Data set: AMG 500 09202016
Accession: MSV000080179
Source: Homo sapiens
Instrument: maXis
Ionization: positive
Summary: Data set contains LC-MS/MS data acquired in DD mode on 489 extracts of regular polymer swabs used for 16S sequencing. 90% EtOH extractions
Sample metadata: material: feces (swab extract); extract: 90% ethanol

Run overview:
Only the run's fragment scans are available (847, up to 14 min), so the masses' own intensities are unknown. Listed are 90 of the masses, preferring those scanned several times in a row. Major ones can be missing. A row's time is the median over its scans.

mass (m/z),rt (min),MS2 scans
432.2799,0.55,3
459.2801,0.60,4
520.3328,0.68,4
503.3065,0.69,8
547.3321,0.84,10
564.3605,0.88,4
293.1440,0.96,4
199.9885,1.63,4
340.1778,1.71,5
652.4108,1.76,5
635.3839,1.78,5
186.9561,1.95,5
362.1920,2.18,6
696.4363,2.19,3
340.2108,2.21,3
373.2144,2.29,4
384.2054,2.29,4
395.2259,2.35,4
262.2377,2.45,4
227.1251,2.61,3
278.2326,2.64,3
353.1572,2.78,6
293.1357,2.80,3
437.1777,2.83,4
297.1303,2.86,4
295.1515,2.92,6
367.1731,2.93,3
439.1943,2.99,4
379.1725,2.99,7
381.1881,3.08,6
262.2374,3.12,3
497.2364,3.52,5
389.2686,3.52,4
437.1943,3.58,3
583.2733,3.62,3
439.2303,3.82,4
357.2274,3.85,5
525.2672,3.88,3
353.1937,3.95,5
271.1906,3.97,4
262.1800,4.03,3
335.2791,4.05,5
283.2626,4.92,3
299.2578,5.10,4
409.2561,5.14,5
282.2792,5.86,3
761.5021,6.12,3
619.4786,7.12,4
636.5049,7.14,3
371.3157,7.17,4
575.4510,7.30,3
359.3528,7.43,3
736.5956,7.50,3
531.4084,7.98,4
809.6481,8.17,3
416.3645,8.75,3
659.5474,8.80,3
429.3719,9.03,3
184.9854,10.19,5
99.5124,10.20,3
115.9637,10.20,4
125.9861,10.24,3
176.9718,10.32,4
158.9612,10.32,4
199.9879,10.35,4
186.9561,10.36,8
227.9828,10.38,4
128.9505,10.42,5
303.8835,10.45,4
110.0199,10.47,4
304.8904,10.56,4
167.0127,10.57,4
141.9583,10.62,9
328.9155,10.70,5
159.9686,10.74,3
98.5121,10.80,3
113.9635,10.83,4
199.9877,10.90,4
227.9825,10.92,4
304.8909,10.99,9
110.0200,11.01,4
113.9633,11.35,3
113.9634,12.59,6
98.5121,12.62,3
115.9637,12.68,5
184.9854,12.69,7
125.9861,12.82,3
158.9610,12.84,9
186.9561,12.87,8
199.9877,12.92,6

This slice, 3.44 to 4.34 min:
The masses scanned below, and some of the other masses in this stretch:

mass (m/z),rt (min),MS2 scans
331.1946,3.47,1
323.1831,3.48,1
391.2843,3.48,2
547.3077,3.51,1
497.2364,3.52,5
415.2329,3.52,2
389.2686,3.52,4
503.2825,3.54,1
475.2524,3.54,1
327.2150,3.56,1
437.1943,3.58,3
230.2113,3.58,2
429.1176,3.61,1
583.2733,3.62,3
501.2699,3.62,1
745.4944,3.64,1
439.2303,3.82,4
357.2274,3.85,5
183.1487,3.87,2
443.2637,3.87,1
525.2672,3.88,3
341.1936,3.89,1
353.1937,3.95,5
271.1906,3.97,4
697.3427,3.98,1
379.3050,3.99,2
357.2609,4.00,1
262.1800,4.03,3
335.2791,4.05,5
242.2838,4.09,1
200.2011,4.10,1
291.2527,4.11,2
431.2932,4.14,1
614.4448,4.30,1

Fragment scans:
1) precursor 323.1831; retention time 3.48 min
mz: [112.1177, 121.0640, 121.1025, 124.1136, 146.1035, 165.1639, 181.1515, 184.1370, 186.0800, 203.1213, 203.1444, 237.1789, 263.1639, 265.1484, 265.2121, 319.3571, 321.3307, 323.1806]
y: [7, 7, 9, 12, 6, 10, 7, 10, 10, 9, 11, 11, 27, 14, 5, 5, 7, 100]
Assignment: Tentative composition C16H28NaO5+. A better scan would help confirm this.

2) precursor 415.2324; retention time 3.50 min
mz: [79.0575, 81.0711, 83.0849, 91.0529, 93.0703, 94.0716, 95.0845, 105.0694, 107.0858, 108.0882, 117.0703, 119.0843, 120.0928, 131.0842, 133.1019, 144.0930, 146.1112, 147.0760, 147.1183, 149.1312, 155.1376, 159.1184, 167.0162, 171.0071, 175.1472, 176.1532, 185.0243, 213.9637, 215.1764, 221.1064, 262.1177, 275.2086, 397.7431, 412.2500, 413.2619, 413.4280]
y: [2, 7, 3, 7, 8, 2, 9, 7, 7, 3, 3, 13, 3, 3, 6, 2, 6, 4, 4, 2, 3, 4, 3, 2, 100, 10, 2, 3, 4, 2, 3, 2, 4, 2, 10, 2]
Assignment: C21H35O8+; most likely C21H34O8 as [M+H]+. No structure assigned.

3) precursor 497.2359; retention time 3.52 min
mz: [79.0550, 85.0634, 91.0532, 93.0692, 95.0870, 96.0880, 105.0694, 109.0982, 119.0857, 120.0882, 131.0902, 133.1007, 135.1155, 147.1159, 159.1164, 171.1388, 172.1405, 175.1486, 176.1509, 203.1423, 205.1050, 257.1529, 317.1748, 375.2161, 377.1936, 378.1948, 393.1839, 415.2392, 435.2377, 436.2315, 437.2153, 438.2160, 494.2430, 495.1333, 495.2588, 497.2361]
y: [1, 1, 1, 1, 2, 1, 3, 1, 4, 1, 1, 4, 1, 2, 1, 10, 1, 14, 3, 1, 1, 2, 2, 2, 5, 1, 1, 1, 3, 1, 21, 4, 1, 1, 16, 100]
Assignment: Precursor loses C2H4O2 to 437.2153. Tentative composition C23H38NaO10+.

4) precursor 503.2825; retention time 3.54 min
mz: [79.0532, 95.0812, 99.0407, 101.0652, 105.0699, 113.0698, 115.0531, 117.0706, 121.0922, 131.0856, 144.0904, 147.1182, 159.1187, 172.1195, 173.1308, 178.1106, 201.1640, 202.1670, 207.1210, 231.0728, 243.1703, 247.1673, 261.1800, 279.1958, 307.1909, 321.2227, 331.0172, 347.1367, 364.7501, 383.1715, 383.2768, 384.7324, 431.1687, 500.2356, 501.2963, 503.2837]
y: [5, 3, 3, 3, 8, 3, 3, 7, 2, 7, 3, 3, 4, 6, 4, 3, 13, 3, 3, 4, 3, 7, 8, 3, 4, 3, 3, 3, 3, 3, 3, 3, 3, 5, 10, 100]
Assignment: No formula scored well. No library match.

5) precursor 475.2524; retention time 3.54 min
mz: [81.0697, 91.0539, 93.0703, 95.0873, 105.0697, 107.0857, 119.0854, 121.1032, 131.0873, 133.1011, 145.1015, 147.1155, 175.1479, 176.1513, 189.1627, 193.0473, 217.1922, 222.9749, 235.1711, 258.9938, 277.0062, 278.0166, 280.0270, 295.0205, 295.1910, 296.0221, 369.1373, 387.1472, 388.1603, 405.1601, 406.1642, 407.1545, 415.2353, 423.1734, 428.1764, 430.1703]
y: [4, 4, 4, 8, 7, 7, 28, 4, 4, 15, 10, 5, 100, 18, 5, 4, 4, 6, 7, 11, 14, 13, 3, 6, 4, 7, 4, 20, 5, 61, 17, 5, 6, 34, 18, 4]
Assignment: Tentative composition C23H39O10+. Some main peaks are unassigned, so the spectrum may be mixed.

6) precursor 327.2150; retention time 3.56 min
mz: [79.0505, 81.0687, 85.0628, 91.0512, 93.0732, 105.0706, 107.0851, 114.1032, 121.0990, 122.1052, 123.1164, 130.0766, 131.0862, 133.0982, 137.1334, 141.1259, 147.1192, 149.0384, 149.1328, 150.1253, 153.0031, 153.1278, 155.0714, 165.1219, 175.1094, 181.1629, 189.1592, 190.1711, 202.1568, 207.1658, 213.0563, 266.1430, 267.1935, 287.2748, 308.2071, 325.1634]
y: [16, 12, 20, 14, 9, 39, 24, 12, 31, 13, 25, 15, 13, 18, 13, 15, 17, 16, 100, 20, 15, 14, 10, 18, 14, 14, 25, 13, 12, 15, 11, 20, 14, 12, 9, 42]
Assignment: Precursor loses C2H4O2 to 267.1935. Tentative composition C18H31O5+. A better scan would help confirm this.

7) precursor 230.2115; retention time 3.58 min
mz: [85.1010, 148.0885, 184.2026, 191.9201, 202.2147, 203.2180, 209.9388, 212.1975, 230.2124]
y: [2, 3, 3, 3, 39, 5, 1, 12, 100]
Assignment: Ion formula C13H28NO2+; adduct and structure open. A better scan would help confirm this.

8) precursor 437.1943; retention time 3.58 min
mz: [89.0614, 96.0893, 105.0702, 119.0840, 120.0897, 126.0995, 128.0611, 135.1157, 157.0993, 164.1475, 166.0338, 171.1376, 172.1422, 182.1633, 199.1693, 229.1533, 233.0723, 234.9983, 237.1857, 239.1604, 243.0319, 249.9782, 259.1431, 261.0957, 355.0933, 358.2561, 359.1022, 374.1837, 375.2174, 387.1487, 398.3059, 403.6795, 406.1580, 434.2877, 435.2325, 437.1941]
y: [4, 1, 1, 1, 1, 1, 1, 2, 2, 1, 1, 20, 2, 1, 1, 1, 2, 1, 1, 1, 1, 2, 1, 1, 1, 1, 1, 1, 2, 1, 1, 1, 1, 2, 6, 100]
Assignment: Tentatively Eplerenone, COC(=O)C1CC2=CC(=O)CCC2(C)C23OC2CC2(C)C(CCC24CCC(=O)O4)C13 (C24H30O6, [M+Na]+). A better scan would help confirm this.
Structure candidates for C24H30O6 [M+Na]+, most likely first: 0.54 Eplerenone, COC(=O)C1CC2=CC(=O)CCC2(C)C23OC2CC2(C)C(CCC24CCC(=O)O4)C13; 0.04 Armillarin, COc1cc(C)c(C(=O)OC2CC3(C)C4CC(C)(C)CC4C=C(C=O)C23O)c(O)c1; 0.03 Cc1cc(CO)cc(O)c1C(=O)OC1CC2(C)C3CC(C)(C)CC3C=C(C=O)C12O; 0.39 other

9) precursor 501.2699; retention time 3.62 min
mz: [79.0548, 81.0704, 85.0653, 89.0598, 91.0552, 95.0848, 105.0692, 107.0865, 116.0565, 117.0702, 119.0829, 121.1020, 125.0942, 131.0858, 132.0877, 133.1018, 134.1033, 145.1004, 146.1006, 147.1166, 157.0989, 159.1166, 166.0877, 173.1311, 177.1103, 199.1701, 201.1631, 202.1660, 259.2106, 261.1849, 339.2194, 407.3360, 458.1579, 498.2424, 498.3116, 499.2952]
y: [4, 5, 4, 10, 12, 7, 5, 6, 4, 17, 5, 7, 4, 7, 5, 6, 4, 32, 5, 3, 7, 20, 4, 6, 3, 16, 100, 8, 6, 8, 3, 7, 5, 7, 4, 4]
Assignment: C25H41O10+; most likely C25H40O10 as [M+H]+. No structure assigned.

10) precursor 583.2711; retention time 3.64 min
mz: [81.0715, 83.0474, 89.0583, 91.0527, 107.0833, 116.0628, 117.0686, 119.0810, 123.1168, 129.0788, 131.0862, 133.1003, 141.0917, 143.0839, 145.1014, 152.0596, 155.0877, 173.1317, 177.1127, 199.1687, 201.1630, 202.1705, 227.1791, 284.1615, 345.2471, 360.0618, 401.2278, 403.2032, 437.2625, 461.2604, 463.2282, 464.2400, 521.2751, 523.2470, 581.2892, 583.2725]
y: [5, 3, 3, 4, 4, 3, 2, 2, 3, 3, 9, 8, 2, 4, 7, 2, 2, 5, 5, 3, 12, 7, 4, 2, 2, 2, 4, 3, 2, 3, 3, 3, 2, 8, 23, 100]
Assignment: Precursor loses C2H4O2 to 523.2470. Tentative composition C27H44NaO12+. A better scan would help confirm this.

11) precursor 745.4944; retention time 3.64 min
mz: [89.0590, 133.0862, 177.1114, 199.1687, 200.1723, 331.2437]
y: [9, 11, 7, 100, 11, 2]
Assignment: Tentatively CCCCCCCCCC(=O)OCCOCCOCCOCCOCCOCCOCCOCCOCCOCCOCCOCCOCCO (C36H72O15, [M+H]+). Class: Fatty Acyls.
Structure candidates for C36H72O15 [M+H]+, most likely first: 0.53 CCCCCCCCCC(=O)OCCOCCOCCOCCOCCOCCOCCOCCOCCOCCOCCOCCOCCO; 0.47 other

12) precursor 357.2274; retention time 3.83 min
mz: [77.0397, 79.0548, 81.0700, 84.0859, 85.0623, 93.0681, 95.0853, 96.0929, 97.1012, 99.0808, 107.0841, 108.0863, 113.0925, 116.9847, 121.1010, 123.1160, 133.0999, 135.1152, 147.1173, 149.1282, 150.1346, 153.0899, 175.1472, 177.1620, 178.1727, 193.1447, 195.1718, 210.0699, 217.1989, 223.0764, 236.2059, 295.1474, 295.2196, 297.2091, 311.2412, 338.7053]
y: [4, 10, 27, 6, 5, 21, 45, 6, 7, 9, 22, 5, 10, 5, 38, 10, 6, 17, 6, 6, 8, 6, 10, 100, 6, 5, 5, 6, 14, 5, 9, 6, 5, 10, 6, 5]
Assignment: Ion formula C19H33O6+; adduct and structure open. A better scan would help confirm this.

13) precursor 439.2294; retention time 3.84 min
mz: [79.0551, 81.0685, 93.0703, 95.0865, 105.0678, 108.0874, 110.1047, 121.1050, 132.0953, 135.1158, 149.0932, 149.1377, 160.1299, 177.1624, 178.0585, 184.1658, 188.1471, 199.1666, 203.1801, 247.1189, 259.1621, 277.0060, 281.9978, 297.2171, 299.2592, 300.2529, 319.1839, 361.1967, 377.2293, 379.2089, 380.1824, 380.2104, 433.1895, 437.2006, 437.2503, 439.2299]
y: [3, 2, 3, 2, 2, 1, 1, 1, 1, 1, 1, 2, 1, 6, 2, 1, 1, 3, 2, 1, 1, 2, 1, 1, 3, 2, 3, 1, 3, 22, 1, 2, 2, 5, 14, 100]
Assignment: Precursor loses C2H4O2 to 379.2089. Tentative composition C21H36NaO8+.

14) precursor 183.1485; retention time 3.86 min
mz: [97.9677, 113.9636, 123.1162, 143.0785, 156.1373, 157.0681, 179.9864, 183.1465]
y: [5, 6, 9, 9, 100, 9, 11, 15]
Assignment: Precursor loses HCN to 156.1373. C10H19N2O+; most likely C10H18N2O as [M+H]+. No structure assigned. A better scan would help confirm this.

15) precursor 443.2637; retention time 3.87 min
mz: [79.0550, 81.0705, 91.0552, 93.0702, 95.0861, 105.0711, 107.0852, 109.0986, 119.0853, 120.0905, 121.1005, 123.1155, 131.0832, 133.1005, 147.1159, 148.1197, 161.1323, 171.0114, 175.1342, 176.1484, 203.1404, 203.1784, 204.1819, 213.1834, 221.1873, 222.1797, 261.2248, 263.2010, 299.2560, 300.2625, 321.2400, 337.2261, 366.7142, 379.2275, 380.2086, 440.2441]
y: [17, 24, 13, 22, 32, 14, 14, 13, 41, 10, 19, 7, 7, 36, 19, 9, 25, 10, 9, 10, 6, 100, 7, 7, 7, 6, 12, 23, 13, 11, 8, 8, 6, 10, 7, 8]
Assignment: Precursor loses C6H12O6 to 263.2010. Tentative composition C23H39O8+.
Structure candidates for C23H38O8 [M+H]+, most likely first: 0.11 Cochliobolin E, CC(=O)OCC1C2C(COC3OC(CO)C(O)C(O)C3O)=C(C)C1(C)CCC2C(C)C; 0.89 other

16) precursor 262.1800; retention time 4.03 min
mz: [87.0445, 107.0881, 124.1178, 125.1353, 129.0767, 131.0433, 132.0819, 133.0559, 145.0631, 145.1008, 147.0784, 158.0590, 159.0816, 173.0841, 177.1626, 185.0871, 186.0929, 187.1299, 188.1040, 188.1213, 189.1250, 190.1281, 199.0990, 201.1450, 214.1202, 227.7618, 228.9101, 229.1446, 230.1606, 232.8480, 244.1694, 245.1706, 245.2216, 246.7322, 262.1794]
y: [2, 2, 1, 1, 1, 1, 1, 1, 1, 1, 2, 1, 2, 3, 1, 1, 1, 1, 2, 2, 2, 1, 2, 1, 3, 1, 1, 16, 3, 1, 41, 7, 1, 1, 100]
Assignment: Precursor loses H2O to 244.1694. C16H24NO2+; most likely C16H23NO2 as [M+H]+. No structure assigned. A better scan would help confirm this.

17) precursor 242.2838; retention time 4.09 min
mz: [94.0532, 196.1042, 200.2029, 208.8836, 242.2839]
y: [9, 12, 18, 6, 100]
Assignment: Ion formula C16H36N+; adduct and structure open.

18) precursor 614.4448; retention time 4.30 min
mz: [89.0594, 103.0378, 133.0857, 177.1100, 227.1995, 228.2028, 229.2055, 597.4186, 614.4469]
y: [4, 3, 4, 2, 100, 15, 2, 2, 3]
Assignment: Tentatively CCCCCCCCCCCC(=O)OCCOCCOCCOCCOCCOCCOCCOCCOCCO or a related isomer (C30H60O11, [M+NH4]+).

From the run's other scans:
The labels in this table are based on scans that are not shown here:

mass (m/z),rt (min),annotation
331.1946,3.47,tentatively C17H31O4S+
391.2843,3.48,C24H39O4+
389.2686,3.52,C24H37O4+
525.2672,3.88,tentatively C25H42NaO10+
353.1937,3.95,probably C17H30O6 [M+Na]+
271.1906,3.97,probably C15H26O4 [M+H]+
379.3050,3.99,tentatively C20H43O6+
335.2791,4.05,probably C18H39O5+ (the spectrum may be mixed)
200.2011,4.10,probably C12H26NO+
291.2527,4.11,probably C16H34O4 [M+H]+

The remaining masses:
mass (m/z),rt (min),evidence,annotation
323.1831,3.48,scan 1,tentatively C16H28NaO5+
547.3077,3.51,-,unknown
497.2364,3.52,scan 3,tentatively C23H38NaO10+
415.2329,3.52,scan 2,probably C21H34O8 [M+H]+
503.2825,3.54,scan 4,unknown
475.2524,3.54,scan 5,tentatively C23H39O10+ (the spectrum may be mixed)
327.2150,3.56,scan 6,tentatively C18H31O5+
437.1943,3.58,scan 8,"tentatively Eplerenone, C24H30O6 [M+Na]+"
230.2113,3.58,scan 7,probably C13H28NO2+
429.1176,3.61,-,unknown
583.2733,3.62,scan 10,tentatively C27H44NaO12+
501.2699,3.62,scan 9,probably C25H40O10 [M+H]+
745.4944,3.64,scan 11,"tentatively CCCCCCCCCC(=O)OCCOCCOCCOCCOCCOCCOCCOCCOCCOCCOCCOCCOCCO, C36H72O15 [M+H]+, usually a lab contaminant"
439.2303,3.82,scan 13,tentatively C21H36NaO8+
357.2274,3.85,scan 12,probably C19H33O6+
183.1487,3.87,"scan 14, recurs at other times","probably C10H18N2O [M+H]+ (perhaps background, or a peak's tail)"
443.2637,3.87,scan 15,tentatively C23H39O8+
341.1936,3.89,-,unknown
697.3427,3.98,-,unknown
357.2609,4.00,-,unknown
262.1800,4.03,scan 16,probably C16H23NO2 [M+H]+
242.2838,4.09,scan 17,probably C16H36N+
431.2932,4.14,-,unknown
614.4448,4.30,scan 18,"tentatively CCCCCCCCCCCC(=O)OCCOCCOCCOCCOCCOCCOCCOCCOCCO or an isomer, C30H60O11 [M+NH4]+, usually a lab contaminant"